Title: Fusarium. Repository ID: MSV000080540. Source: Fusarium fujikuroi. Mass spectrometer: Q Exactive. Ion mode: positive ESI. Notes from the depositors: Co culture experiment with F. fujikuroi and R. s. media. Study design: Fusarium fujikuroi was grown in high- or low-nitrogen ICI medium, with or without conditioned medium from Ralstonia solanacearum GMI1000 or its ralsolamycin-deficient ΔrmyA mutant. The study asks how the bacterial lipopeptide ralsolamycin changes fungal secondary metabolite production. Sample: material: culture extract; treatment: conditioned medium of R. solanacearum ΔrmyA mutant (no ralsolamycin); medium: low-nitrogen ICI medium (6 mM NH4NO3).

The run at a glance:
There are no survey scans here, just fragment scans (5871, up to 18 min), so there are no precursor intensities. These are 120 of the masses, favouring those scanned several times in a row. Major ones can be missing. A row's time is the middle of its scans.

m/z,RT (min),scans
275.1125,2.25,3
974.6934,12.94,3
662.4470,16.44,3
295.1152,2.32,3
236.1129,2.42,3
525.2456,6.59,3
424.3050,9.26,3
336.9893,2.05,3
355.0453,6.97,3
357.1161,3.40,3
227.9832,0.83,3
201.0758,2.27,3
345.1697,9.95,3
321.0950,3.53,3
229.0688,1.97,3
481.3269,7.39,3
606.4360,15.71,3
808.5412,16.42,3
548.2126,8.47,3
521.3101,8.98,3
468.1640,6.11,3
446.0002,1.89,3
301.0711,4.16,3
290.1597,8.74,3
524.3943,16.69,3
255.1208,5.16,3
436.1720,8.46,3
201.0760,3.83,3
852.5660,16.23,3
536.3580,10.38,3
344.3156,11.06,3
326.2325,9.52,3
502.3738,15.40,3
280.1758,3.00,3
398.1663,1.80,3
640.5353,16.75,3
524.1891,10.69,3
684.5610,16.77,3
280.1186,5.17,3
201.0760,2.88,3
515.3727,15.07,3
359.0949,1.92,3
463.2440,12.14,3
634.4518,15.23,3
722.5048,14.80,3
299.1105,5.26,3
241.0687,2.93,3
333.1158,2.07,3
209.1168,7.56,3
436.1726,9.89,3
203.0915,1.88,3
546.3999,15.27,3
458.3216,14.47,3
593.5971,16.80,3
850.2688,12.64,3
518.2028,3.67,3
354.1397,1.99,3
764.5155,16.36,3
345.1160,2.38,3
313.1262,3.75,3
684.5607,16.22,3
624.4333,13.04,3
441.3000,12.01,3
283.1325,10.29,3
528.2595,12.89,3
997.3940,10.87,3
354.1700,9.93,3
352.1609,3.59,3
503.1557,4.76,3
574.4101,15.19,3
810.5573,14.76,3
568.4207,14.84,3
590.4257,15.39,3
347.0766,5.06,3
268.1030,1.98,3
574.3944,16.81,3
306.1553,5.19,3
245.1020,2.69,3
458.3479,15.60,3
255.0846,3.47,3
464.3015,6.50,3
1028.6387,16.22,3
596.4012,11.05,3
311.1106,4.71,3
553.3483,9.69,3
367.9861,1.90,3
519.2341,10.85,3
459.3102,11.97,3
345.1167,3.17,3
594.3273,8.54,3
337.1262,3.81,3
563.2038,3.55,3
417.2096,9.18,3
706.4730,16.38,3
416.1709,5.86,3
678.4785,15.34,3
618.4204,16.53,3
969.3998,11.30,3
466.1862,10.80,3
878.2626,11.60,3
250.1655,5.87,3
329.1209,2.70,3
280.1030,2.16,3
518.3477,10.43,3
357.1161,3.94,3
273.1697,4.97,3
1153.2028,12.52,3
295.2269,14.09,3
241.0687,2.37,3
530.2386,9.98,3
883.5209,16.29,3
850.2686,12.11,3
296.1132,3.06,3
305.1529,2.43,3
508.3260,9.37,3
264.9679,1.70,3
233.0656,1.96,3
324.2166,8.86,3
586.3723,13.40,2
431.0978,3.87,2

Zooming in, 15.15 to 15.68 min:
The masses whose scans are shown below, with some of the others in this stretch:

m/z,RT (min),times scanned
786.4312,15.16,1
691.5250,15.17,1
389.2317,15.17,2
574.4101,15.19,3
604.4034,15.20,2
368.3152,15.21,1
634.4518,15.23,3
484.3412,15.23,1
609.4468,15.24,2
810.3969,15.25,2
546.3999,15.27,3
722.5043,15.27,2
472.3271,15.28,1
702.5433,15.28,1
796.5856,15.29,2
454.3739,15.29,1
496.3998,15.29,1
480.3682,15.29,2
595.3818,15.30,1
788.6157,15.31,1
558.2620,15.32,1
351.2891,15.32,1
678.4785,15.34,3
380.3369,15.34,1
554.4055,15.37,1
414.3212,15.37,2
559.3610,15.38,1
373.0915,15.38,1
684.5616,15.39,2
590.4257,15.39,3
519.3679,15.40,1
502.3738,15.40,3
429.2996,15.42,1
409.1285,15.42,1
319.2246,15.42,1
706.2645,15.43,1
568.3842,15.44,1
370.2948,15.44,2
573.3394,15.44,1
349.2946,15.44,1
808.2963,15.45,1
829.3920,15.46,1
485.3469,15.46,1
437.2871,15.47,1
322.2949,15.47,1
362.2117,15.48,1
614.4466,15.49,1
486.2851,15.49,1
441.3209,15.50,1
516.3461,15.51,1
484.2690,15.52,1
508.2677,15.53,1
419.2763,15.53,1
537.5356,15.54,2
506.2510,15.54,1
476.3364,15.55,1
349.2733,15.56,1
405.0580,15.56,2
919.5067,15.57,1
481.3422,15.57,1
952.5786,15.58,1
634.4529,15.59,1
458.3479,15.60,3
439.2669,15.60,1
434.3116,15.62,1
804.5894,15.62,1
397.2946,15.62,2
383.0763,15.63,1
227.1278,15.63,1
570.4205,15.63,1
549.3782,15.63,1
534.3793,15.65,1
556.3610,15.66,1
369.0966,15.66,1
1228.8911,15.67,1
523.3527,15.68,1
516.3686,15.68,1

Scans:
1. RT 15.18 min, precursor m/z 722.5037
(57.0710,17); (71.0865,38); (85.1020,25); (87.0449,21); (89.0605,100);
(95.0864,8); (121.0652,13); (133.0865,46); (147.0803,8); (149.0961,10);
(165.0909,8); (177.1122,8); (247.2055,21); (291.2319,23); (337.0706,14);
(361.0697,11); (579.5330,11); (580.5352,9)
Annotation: Tentatively CCCCCCCCCc1ccc(OCCOCCOCCOCCOCCOCCOCCOCCOCCOCCOCCO)cc1 or a related isomer (C37H68O12, [M+NH4]+). Class: Phenol ethers.
Candidates for C37H68O12 [M+NH4]+, with the chance of each:
- 37% CCCCCCCCCc1ccc(OCCOCCOCCOCCOCCOCCOCCOCCOCCOCCOCCO)cc1
- 11% CCCCCCC(C)(C)c1ccc(OCCOCCOCCOCCOCCOCCOCCOCCOCCOCCOCCO)cc1
- 6% CCC(C)CCC(CC)c1ccc(OCCOCCOCCOCCOCCOCCOCCOCCOCCOCCOCCO)cc1
- 46% not listed
Assigned peaks:
- m/z 57.0710 C4H9+
- m/z 71.0865 C5H11+
- m/z 85.1020 C6H13+
- m/z 87.0449 C4H7O2+
- m/z 89.0605 C4H9O2+
- m/z 95.0864 C7H11+
- m/z 121.0652 C8H9O+
- m/z 133.0865 C6H13O3+
- m/z 147.0803 C10H11O+
- m/z 149.0961 C10H13O+
- m/z 165.0909 C10H13O2+
- m/z 177.1122 C8H17O4+
- m/z 247.2055 C17H27O+
- m/z 291.2319 C19H31O2+

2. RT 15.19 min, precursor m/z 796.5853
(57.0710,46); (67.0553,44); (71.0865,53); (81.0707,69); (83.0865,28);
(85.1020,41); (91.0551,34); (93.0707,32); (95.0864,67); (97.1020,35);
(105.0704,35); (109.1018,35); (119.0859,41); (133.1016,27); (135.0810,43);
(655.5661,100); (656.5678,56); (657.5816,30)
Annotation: PE 40:4, C45H82NO8P, [M+H]+; phosphatidylethanolamine by its class-specific fragments. Only the total of carbons and double bonds is known.
Assigned peaks:
- m/z 57.0710 C4H9+
- m/z 67.0553 C5H7+
- m/z 71.0865 C5H11+
- m/z 81.0707 C6H9+
- m/z 83.0865 C6H11+
- m/z 85.1020 C6H13+
- m/z 91.0551 C7H7+
- m/z 93.0707 C7H9+
- m/z 95.0864 C7H11+
- m/z 97.1020 C7H13+
- m/z 105.0704 C8H9+
- m/z 109.1018 C8H13+
- m/z 119.0859 C9H11+
- m/z 133.1016 C10H13+
- m/z 135.0810 C9H11O+
- m/z 655.5661 C43H75O4+
- m/z 657.5816 C43H77O4+

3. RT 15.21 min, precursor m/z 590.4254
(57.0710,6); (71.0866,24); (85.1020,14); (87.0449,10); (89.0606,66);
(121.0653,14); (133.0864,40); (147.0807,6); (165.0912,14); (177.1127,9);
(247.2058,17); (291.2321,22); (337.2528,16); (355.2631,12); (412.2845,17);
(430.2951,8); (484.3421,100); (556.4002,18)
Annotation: Tentatively CCCCCCCCCc1ccc(OCCOCCOCCOCCOCCOCCOCCOCCO)cc1 or a related isomer (C31H56O9, [M+NH4]+). Class: Phenol ethers.
Candidates for C31H56O9 [M+NH4]+, with the chance of each:
- 16% CCCCCCCCCc1ccc(OCCOCCOCCOCCOCCOCCOCCOCCO)cc1
- 84% not listed
Assigned peaks:
- m/z 57.0710 C4H9+
- m/z 71.0866 C5H11+
- m/z 85.1020 C6H13+
- m/z 87.0449 C4H7O2+
- m/z 121.0653 C8H9O+
- m/z 147.0807 C10H11O+
- m/z 165.0912 C10H13O2+
- m/z 247.2058 C17H27O+
- m/z 291.2321 C19H31O2+
- m/z 412.2845 C23H40O6+•
- m/z 484.3421 C27H48O7+•
- m/z 556.4002 C31H56O8+•

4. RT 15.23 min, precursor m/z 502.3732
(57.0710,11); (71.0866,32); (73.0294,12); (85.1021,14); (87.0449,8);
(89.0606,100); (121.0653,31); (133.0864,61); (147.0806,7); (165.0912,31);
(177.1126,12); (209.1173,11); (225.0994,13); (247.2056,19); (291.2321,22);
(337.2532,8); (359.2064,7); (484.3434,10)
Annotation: Likely formula C27H48O7 ([M+NH4]+, ion C27H52NO7+). Class: Benzene and substituted derivatives.
Candidates for C27H48O7 [M+NH4]+, with the chance of each:
- 21% CCCCCCC(C)(C)c1ccc(OCCOCCOCCOCCOCCOCCO)cc1
- 14% CCCCCCCCCc1ccc(OCCOCCOCCOCCOCCOCCO)cc1
- 65% not listed
Assigned peaks:
- m/z 57.0710 C4H9+
- m/z 71.0866 C5H11+
- m/z 73.0294 C3H5O2+
- m/z 85.1021 C6H13+
- m/z 87.0449 C4H7O2+
- m/z 121.0653 C8H9O+
- m/z 147.0806 C10H11O+
- m/z 165.0912 C10H13O2+
- m/z 209.1173 C12H17O3+
- m/z 225.0994 C11H15NO4+•
- m/z 247.2056 C17H27O+
- m/z 359.2064 C18H31O7+
- m/z 484.3434 C27H48O7+•

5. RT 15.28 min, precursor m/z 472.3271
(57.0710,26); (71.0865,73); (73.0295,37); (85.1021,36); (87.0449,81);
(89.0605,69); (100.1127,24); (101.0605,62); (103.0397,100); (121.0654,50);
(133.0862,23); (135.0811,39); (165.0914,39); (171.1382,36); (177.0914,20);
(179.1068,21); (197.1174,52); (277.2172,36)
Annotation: Composition C25H46NO7+; not identified further.
Assigned peaks:
- m/z 57.0710 C4H9+
- m/z 71.0865 C5H11+
- m/z 73.0295 C3H5O2+
- m/z 85.1021 C6H13+
- m/z 87.0449 C4H7O2+
- m/z 101.0605 C5H9O2+
- m/z 103.0397 C4H7O3+
- m/z 121.0654 C8H9O+
- m/z 135.0811 C9H11O+
- m/z 165.0914 C10H13O2+
- m/z 171.1382 C10H19O2+
- m/z 177.0914 C11H13O2+
- m/z 179.1068 C11H15O2+
- m/z 197.1174 C11H17O3+
- m/z 277.2172 C18H29O2+

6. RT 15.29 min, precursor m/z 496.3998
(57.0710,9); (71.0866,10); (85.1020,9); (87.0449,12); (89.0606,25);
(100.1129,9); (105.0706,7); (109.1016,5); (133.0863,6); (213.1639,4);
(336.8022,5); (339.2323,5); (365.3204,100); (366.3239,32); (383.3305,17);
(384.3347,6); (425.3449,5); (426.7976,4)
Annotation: Likely formula C29H50O5 ([M+NH4]+, ion C29H54NO5+). Class: Steroids and steroid derivatives.
Assigned peaks:
- m/z 57.0710 C4H9+
- m/z 71.0866 C5H11+
- m/z 85.1020 C6H13+
- m/z 87.0449 C4H7O2+
- m/z 105.0706 C8H9+
- m/z 109.1016 C8H13+
- m/z 213.1639 C16H21+
- m/z 365.3204 C27H41+
- m/z 383.3305 C27H43O+
- m/z 425.3449 C29H45O2+

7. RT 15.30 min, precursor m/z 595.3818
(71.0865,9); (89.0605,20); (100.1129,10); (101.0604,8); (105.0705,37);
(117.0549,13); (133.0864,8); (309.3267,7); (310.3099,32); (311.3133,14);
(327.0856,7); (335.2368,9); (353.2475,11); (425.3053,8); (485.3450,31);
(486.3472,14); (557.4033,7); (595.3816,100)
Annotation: Ion formula probably C29H51N6O7+. This spectrum alone may not be enough to confirm it.
Assigned peaks:
- m/z 71.0865 C5H11+
- m/z 100.1129 C6H14N+
- m/z 101.0604 C5H9O2+
- m/z 105.0705 C8H9+
- m/z 117.0549 C5H9O3+
- m/z 309.3267 C20H41N2+
- m/z 485.3450 C23H45N6O5+
- m/z 595.3816 precursor

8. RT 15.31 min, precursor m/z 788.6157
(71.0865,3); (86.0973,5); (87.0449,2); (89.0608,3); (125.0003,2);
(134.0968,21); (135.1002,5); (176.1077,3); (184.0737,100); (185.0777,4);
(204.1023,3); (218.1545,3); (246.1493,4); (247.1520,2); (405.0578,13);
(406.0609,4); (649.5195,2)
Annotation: Level 3: PC 36:1 | C44H86NO8P | [M+H]+.
Assigned peaks:
- m/z 86.0973 C5H12N+
- m/z 134.0968 C9H12N+
- m/z 184.0737 C5H15NO4P+
- m/z 246.1493 C15H20NO2+

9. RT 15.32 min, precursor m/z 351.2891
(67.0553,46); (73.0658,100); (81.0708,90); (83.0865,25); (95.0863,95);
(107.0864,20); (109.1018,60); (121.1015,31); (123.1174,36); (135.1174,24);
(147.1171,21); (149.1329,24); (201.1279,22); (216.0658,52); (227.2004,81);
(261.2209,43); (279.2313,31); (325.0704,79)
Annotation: Composition C22H39O3+; not identified further.
Assigned peaks:
- m/z 67.0553 C5H7+
- m/z 73.0658 C4H9O+
- m/z 81.0708 C6H9+
- m/z 83.0865 C6H11+
- m/z 95.0863 C7H11+
- m/z 107.0864 C8H11+
- m/z 109.1018 C8H13+
- m/z 121.1015 C9H13+
- m/z 123.1174 C9H15+
- m/z 135.1174 C10H15+
- m/z 147.1171 C11H15+
- m/z 149.1329 C11H17+
- m/z 227.2004 C14H27O2+

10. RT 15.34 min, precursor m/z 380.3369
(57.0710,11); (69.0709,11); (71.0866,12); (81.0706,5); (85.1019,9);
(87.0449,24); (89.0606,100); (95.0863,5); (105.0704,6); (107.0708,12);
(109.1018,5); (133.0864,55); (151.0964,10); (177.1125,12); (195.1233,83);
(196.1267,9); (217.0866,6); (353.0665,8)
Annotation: Tentatively 3,6,9,12-Tetraoxatetracosan-1-ol, CCCCCCCCCCCCOCCOCCOCCOCCO or a related isomer (C20H42O5, [M+NH4]+). Class: Organooxygen compounds.
Assigned peaks:
- m/z 57.0710 C4H9+
- m/z 69.0709 C5H9+
- m/z 71.0866 C5H11+
- m/z 81.0706 C6H9+
- m/z 85.1019 C6H13+
- m/z 87.0449 C4H7O2+
- m/z 95.0863 C7H11+
- m/z 105.0704 C8H9+
- m/z 107.0708 C4H11O3+
- m/z 109.1018 C8H13+
- m/z 151.0964 C6H15O4+
- m/z 195.1233 C8H19O5+

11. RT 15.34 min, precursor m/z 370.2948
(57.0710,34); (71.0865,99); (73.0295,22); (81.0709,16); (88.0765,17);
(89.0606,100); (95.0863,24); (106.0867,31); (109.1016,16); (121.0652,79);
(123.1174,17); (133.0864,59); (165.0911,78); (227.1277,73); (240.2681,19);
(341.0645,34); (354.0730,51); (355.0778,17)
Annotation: Composition C21H40NO4+; not identified further.
Assigned peaks:
- m/z 57.0710 C4H9+
- m/z 71.0865 C5H11+
- m/z 73.0295 C3H5O2+
- m/z 81.0709 C6H9+
- m/z 95.0863 C7H11+
- m/z 109.1016 C8H13+
- m/z 121.0652 C8H9O+
- m/z 123.1174 C9H15+
- m/z 165.0911 C10H13O2+
- m/z 227.1277 C12H19O4+

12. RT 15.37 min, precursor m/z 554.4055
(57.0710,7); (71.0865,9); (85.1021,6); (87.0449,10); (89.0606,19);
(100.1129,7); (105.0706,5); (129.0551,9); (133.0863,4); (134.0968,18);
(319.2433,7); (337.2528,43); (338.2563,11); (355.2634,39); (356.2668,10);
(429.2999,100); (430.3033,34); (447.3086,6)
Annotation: Likely formula C31H52O7 ([M+NH4]+, ion C31H56NO7+). Some main peaks are unassigned, so the spectrum may be mixed.

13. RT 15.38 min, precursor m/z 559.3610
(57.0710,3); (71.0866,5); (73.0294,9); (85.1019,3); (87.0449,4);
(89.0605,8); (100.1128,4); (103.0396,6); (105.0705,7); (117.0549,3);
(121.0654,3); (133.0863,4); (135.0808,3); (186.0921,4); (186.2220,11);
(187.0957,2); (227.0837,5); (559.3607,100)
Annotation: Comes out with scan 12, and the two masses fit one molecule, C31H52O7, as [M+NH4]+ there and [M+Na]+ here. So this ion is probably C31H52NaO7+.
Assigned peaks:
- m/z 57.0710 C4H9+
- m/z 71.0866 C5H11+
- m/z 73.0294 C3H5O2+
- m/z 85.1019 C6H13+
- m/z 87.0449 C4H7O2+
- m/z 103.0396 C4H7O3+
- m/z 105.0705 C8H9+
- m/z 117.0549 C5H9O3+
- m/z 121.0654 C8H9O+
- m/z 135.0808 C9H11O+
- m/z 187.0957 C7H16NaO4+
- m/z 559.3607 precursor

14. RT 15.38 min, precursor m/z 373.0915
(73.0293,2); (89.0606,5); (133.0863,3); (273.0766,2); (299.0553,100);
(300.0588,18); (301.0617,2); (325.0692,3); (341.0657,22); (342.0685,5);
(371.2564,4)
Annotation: Composition C19H17O8+; not identified further.
Assigned peaks:
- m/z 89.0606 C4H9O2+
- m/z 299.0553 C16H11O6+ (C3H6O2 lost)
- m/z 341.0657 C18H13O7+ (CH4O lost)

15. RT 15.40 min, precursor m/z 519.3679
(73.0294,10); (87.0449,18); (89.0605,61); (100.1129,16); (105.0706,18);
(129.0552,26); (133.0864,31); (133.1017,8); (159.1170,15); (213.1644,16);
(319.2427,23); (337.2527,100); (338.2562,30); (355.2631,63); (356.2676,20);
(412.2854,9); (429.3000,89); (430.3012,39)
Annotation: Elutes with scan 12, and the two masses fit one molecule, C31H52O7, as [M+NH4]+ there and [M+H-H2O]+ here. The ion is then C31H51O6+.
Assigned peaks:
- m/z 73.0294 C3H5O2+
- m/z 87.0449 C4H7O2+
- m/z 105.0706 C8H9+
- m/z 129.0552 C6H9O3+
- m/z 133.1017 C10H13+
- m/z 159.1170 C12H15+
- m/z 213.1644 C16H21+
- m/z 355.2631 C24H35O2+
- m/z 429.3000 C27H41O4+ (C4H10O2 lost)

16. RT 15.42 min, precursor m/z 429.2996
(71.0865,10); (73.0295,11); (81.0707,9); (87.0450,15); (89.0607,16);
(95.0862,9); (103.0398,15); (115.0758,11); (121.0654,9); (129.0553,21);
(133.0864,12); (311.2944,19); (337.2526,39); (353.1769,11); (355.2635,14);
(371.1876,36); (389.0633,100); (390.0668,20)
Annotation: Ion formula probably C27H41O4+.

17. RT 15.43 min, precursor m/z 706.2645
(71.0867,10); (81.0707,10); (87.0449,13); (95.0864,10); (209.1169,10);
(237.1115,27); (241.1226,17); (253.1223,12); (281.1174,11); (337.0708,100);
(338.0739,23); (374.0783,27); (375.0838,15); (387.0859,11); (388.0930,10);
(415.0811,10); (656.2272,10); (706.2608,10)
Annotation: Low-mass fragments fit 95.0864 C7H11+, 87.0449 C4H7O2+, 81.0707 C6H9+. Formula: undetermined. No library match.

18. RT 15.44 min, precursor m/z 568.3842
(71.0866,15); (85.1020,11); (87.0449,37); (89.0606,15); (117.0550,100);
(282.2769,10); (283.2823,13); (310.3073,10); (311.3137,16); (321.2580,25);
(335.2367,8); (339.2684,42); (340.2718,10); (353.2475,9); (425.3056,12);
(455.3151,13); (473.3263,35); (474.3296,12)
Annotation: Composition C29H55NNaO8+; not identified further. This ion alone may not settle the call.
Assigned peaks:
- m/z 71.0866 C5H11+
- m/z 85.1020 C6H13+
- m/z 87.0449 C4H7O2+
- m/z 117.0550 C5H9O3+

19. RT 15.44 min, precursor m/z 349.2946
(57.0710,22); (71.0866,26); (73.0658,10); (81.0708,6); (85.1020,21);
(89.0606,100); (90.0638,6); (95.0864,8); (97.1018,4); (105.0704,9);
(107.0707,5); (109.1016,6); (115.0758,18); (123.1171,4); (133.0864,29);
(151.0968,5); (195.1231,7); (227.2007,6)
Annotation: Likely formula C19H40O5 ([M+H]+, ion C19H41O5+). Class: Organooxygen compounds.
Candidates for C19H40O5 [M+H]+, with the chance of each:
- 43% 2-[2-[2-(2-undecoxyethoxy)ethoxy]ethoxy]ethanol, CCCCCCCCCCCOCCOCCOCCOCCO
- 57% not listed
Assigned peaks:
- m/z 57.0710 C4H9+
- m/z 71.0866 C5H11+
- m/z 73.0658 C4H9O+
- m/z 81.0708 C6H9+
- m/z 85.1020 C6H13+
- m/z 95.0864 C7H11+
- m/z 97.1018 C7H13+
- m/z 105.0704 C8H9+
- m/z 107.0707 C4H11O3+
- m/z 109.1016 C8H13+
- m/z 115.0758 C6H11O2+
- m/z 123.1171 C9H15+
- m/z 151.0968 C6H15O4+
- m/z 195.1231 C8H19O5+

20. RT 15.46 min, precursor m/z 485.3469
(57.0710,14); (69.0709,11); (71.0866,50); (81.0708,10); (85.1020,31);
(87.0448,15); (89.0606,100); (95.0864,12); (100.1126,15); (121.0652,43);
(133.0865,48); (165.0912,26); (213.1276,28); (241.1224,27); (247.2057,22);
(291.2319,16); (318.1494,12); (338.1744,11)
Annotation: This mass peaks at the same time as that of scan 4, and together they fit one molecule, C27H48O7, as [M+NH4]+ there and [M+H]+ here. Tentatively CCCCCCCCCc1ccc(OCCOCCOCCOCCOCCOCCO)cc1 or a related isomer (C27H48O7, [M+H]+).
Candidates for C27H48O7 [M+H]+, with the chance of each:
- 37% CCCCCCCCCc1ccc(OCCOCCOCCOCCOCCOCCO)cc1
- 5% CCCCCCCCCc1ccccc1OCCOCCOCCOCCOCCOCCO
- 4% CCCCCCC(C)(C)c1ccc(OCCOCCOCCOCCOCCOCCO)cc1
- 54% not listed
Assigned peaks:
- m/z 57.0710 C4H9+
- m/z 69.0709 C5H9+
- m/z 71.0866 C5H11+
- m/z 81.0708 C6H9+
- m/z 85.1020 C6H13+
- m/z 87.0448 C4H7O2+
- m/z 95.0864 C7H11+
- m/z 121.0652 C8H9O+
- m/z 165.0912 C10H13O2+
- m/z 213.1276 C15H17O+
- m/z 241.1224 C16H17O2+
- m/z 247.2057 C17H27O+
- m/z 291.2319 C19H31O2+

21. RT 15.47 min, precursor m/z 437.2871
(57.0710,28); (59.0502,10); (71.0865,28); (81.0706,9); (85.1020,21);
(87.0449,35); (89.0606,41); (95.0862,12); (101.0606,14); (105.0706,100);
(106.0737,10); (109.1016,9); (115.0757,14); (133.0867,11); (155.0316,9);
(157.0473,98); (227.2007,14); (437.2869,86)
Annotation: Likely formula C23H42O6 ([M+Na]+, ion C23H42NaO6+).
Assigned peaks:
- m/z 57.0710 C4H9+
- m/z 59.0502 C3H7O+
- m/z 71.0865 C5H11+
- m/z 81.0706 C6H9+
- m/z 85.1020 C6H13+
- m/z 87.0449 C4H7O2+
- m/z 95.0862 C7H11+
- m/z 101.0606 C5H9O2+
- m/z 105.0706 C8H9+
- m/z 109.1016 C8H13+
- m/z 115.0757 C6H11O2+
- m/z 155.0316 C5H8NaO4+
- m/z 157.0473 C5H10NaO4+
- m/z 227.2007 C14H27O2+
- m/z 437.2869 precursor

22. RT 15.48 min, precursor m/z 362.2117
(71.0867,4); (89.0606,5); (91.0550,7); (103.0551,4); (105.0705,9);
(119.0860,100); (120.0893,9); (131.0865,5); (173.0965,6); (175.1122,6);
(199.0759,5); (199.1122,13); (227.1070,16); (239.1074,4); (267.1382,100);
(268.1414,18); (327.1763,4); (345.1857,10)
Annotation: Likely formula C24H24O2 ([M+NH4]+, ion C24H28NO2+).
Assigned peaks:
- m/z 91.0550 C7H7+
- m/z 105.0705 C8H9+
- m/z 119.0860 C9H11+
- m/z 131.0865 C10H11+
- m/z 173.0965 C12H13O+
- m/z 175.1122 C12H15O+
- m/z 199.0759 C13H11O2+
- m/z 199.1122 C14H15O+
- m/z 227.1070 C15H15O2+
- m/z 239.1074 C16H15O2+
- m/z 267.1382 C18H19O2+ (C6H9N lost)
- m/z 327.1763 C24H23O+ (H2O + NH3 lost)
- m/z 345.1857 C24H25O2+ (NH3 lost)

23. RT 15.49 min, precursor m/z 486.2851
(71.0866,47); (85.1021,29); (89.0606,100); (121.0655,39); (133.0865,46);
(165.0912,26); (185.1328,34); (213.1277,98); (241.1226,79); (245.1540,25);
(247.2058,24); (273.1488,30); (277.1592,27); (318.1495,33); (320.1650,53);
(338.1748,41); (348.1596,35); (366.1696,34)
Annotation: Ion formula probably C28H40NO6+.
Assigned peaks:
- m/z 71.0866 C5H11+
- m/z 85.1021 C6H13+
- m/z 121.0655 C8H9O+
- m/z 165.0912 C10H13O2+
- m/z 185.1328 C14H17+
- m/z 213.1277 C15H17O+
- m/z 241.1226 C16H17O2+
- m/z 245.1540 C16H21O2+
- m/z 247.2058 C17H27O+
- m/z 273.1488 C17H21O3+
- m/z 277.1592 C20H21O+
- m/z 338.1748 C21H24NO3+
- m/z 348.1596 C19H24O6+•

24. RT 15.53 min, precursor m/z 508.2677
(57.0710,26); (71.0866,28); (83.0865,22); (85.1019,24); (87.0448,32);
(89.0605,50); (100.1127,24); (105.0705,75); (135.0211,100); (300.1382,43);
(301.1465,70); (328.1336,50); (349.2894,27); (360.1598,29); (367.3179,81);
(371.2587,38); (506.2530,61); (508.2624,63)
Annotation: Low-mass fragments fit 105.0705 C8H9+, 100.1127 C6H14N+, 89.0605 C4H9O2+, 87.0448 C4H7O2+, 85.1019 C6H13+, 83.0865 C6H11+, 71.0866 C5H11+. Formula: undetermined. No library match.

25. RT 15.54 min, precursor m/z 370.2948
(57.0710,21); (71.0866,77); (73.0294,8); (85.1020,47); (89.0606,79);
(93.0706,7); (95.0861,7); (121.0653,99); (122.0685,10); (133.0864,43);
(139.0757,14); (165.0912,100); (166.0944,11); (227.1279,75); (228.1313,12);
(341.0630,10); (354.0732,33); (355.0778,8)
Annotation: Composition C21H40NO4+; not identified further. Class: Phenol ethers.
Assigned peaks:
- m/z 57.0710 C4H9+
- m/z 71.0866 C5H11+
- m/z 73.0294 C3H5O2+
- m/z 85.1020 C6H13+
- m/z 93.0706 C7H9+
- m/z 95.0861 C7H11+
- m/z 121.0653 C8H9O+
- m/z 139.0757 C8H11O2+
- m/z 165.0912 C10H13O2+
- m/z 227.1279 C12H19O4+

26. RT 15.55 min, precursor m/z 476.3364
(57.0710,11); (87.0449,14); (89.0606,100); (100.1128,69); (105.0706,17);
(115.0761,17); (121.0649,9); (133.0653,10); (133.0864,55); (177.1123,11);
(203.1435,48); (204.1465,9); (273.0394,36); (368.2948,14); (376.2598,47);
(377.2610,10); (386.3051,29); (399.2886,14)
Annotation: Ion formula probably C28H46NO5+. This spectrum alone may not be enough to confirm it.
Assigned peaks:
- m/z 57.0710 C4H9+
- m/z 87.0449 C4H7O2+
- m/z 105.0706 C8H9+
- m/z 115.0761 C6H11O2+
- m/z 121.0649 C8H9O+
- m/z 133.0653 C9H9O+
- m/z 203.1435 C14H19O+
- m/z 368.2948 C25H38NO+
- m/z 386.3051 C25H40NO2+ (C3H6O3 lost)

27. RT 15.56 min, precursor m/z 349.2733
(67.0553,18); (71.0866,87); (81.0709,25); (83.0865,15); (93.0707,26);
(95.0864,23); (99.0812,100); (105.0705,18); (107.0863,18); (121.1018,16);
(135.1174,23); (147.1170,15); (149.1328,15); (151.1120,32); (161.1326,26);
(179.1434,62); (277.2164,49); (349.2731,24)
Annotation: Composition C22H37O3+; not identified further.
Assigned peaks:
- m/z 67.0553 C5H7+
- m/z 71.0866 C5H11+
- m/z 81.0709 C6H9+
- m/z 83.0865 C6H11+
- m/z 93.0707 C7H9+
- m/z 95.0864 C7H11+
- m/z 99.0812 C6H11O+
- m/z 105.0705 C8H9+
- m/z 107.0863 C8H11+
- m/z 121.1018 C9H13+
- m/z 135.1174 C10H15+
- m/z 147.1170 C11H15+
- m/z 149.1328 C11H17+
- m/z 151.1120 C10H15O+
- m/z 161.1326 C12H17+
- m/z 179.1434 C12H19O+
- m/z 277.2164 C18H29O2+ (C4H8O lost)
- m/z 349.2731 precursor

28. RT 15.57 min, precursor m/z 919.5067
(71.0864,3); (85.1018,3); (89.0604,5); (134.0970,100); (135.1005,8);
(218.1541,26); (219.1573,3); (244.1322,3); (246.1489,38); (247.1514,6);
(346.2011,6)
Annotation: Low-mass fragments fit 134.0970 C9H12N+, 89.0604 C4H9O2+. Formula: undetermined. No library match.

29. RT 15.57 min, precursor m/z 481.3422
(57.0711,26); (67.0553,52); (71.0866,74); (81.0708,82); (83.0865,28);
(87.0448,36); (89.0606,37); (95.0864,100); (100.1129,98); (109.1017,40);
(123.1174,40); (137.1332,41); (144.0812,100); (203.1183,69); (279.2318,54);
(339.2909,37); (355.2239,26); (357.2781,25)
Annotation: Low-mass fragments fit 144.0812 C10H10N+, 137.1332 C10H17+, 123.1174 C9H15+, 109.1017 C8H13+, 100.1129 C6H14N+, 95.0864 C7H11+, 89.0606 C4H9O2+, 87.0448 C4H7O2+, 83.0865 C6H11+, 81.0708 C6H9+. Formula: undetermined. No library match.

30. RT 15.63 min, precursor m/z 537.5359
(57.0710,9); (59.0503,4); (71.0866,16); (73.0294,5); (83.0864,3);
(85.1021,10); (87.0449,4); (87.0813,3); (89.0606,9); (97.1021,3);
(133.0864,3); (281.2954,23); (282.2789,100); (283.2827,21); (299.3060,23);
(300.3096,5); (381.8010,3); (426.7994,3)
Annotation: Tentatively N-[2-(hexadecanoylamino)ethyl]hexadecanamide, CCCCCCCCCCCCCCCC(=O)NCCNC(=O)CCCCCCCCCCCCCCC or a related isomer (C34H68N2O2, [M+H]+). Class: Fatty Acyls.
Assigned peaks:
- m/z 57.0710 C4H9+
- m/z 71.0866 C5H11+
- m/z 73.0294 C3H5O2+
- m/z 85.1021 C6H13+
- m/z 281.2954 C18H37N2+
- m/z 282.2789 C18H36NO+
- m/z 299.3060 C18H39N2O+

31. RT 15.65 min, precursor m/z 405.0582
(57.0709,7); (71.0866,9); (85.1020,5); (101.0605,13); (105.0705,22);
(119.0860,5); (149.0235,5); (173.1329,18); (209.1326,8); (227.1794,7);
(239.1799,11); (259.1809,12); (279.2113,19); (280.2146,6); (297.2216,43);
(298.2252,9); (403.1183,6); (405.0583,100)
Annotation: Ion formula probably C20H14NaO8+. This ion alone may not settle the call.

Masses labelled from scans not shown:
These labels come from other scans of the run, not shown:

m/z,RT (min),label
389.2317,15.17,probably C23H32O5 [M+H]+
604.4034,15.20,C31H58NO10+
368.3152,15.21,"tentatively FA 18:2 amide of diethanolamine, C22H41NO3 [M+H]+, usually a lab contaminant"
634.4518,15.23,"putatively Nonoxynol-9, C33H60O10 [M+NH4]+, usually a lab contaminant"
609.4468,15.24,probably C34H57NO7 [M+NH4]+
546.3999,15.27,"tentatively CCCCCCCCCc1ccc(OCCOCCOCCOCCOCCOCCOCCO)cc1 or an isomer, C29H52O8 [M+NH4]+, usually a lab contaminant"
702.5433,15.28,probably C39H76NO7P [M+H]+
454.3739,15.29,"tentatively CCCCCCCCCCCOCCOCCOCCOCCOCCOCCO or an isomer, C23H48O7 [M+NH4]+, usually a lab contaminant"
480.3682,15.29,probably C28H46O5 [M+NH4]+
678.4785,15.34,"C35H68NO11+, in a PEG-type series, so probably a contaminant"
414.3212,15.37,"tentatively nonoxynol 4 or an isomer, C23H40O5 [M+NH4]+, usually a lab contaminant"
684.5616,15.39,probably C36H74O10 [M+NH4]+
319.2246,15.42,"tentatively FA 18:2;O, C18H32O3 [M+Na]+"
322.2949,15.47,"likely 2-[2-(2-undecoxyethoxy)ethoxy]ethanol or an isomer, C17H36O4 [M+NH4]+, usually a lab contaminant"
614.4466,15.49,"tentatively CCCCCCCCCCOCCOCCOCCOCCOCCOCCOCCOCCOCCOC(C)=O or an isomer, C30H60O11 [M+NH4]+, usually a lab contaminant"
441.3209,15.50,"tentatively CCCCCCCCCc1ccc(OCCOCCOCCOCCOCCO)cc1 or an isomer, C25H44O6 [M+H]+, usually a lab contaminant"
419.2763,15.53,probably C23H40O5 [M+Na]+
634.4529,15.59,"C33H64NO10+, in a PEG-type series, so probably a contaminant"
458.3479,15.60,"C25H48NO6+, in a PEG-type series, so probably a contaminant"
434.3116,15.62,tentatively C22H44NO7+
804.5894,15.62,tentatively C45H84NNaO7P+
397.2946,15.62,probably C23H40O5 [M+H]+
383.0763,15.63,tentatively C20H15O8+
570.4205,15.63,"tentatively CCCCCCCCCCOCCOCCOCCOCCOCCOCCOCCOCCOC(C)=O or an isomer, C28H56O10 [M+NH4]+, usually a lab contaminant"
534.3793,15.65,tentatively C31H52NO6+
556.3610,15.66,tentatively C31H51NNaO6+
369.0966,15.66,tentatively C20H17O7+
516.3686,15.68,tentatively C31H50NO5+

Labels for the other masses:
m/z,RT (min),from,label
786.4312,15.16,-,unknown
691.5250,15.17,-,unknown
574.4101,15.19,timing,probably [M+H-H2O]+ of the molecule that gives 609.4468 (C34H57NO7)
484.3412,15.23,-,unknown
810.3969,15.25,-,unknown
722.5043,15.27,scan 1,"tentatively CCCCCCCCCc1ccc(OCCOCCOCCOCCOCCOCCOCCOCCOCCOCCOCCO)cc1 or an isomer, C37H68O12 [M+NH4]+, usually a lab contaminant"
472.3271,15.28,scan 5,C25H46NO7+
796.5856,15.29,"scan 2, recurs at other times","PE 40:4, C45H82NO8P [M+H]+ (perhaps background, or a peak's tail)"
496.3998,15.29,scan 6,probably C29H50O5 [M+NH4]+
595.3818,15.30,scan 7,tentatively C29H51N6O7+
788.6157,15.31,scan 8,"PC 36:1, C44H86NO8P [M+H]+"
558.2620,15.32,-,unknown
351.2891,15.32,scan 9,C22H39O3+
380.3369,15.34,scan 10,"tentatively 3,6,9,12-Tetraoxatetracosan-1-ol or an isomer, C20H42O5 [M+NH4]+, usually a lab contaminant"
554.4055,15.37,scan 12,probably C31H52O7 [M+NH4]+ (the spectrum may be mixed)
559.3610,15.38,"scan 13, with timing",probably [M+Na]+ of the molecule that gives 554.4055 (C31H52O7)
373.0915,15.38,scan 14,C19H17O8+
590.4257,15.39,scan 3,"tentatively CCCCCCCCCc1ccc(OCCOCCOCCOCCOCCOCCOCCOCCO)cc1 or an isomer, C31H56O9 [M+NH4]+, usually a lab contaminant"
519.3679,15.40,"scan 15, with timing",probably [M+H-H2O]+ of the molecule that gives 554.4055 (C31H52O7)
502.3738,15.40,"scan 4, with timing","probably [M+NH4]+ of the molecule that gives 485.3469 (tentatively CCCCCCCCCc1ccc(OCCOCCOCCOCCOCCOCCO)cc1 or an isomer), usually a lab contaminant"
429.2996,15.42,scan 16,tentatively C27H41O4+
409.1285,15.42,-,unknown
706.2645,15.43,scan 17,unknown
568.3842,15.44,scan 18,probably C29H55NNaO8+
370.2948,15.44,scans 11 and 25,"C21H40NO4+, in a PEG-type series, so probably a contaminant"
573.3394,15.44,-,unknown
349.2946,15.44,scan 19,probably C19H40O5 [M+H]+
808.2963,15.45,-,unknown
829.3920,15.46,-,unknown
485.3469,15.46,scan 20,"tentatively CCCCCCCCCc1ccc(OCCOCCOCCOCCOCCOCCO)cc1 or an isomer, C27H48O7 [M+H]+, usually a lab contaminant"
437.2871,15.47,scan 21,probably C23H42O6 [M+Na]+
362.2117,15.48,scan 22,probably C24H24O2 [M+NH4]+
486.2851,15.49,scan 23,tentatively C28H40NO6+
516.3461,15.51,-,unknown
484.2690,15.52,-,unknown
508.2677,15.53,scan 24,unknown
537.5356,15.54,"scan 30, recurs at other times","tentatively N-[2-(hexadecanoylamino)ethyl]hexadecanamide or an isomer, C34H68N2O2 [M+H]+, usually a lab contaminant (perhaps background, or a peak's tail)"
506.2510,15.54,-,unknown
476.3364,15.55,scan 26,tentatively C28H46NO5+
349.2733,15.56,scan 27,C22H37O3+
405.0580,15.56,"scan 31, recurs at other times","tentatively C20H14NaO8+ (perhaps background, or a peak's tail)"
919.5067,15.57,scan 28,unknown
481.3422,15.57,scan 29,unknown
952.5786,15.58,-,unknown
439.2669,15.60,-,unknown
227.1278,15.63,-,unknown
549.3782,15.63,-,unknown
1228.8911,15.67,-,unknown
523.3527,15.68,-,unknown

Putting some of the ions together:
- At 15.24 min, 2 masses probably come from one molecule, C34H57NO7: 609.4468 [M+NH4]+ and 574.4101 [M+H-H2O]+.
- At 15.37 min, 3 masses probably come from one molecule, C31H52O7: 554.4055 [M+NH4]+, 559.3610 [M+Na]+ and 519.3679 [M+H-H2O]+.
- At 15.46 min, 2 masses probably come from one molecule, tentatively CCCCCCCCCc1ccc(OCCOCCOCCOCCOCCOCCO)cc1 or an isomer (C27H48O7), usually a lab contaminant: 485.3469 [M+H]+ and 502.3738 [M+NH4]+.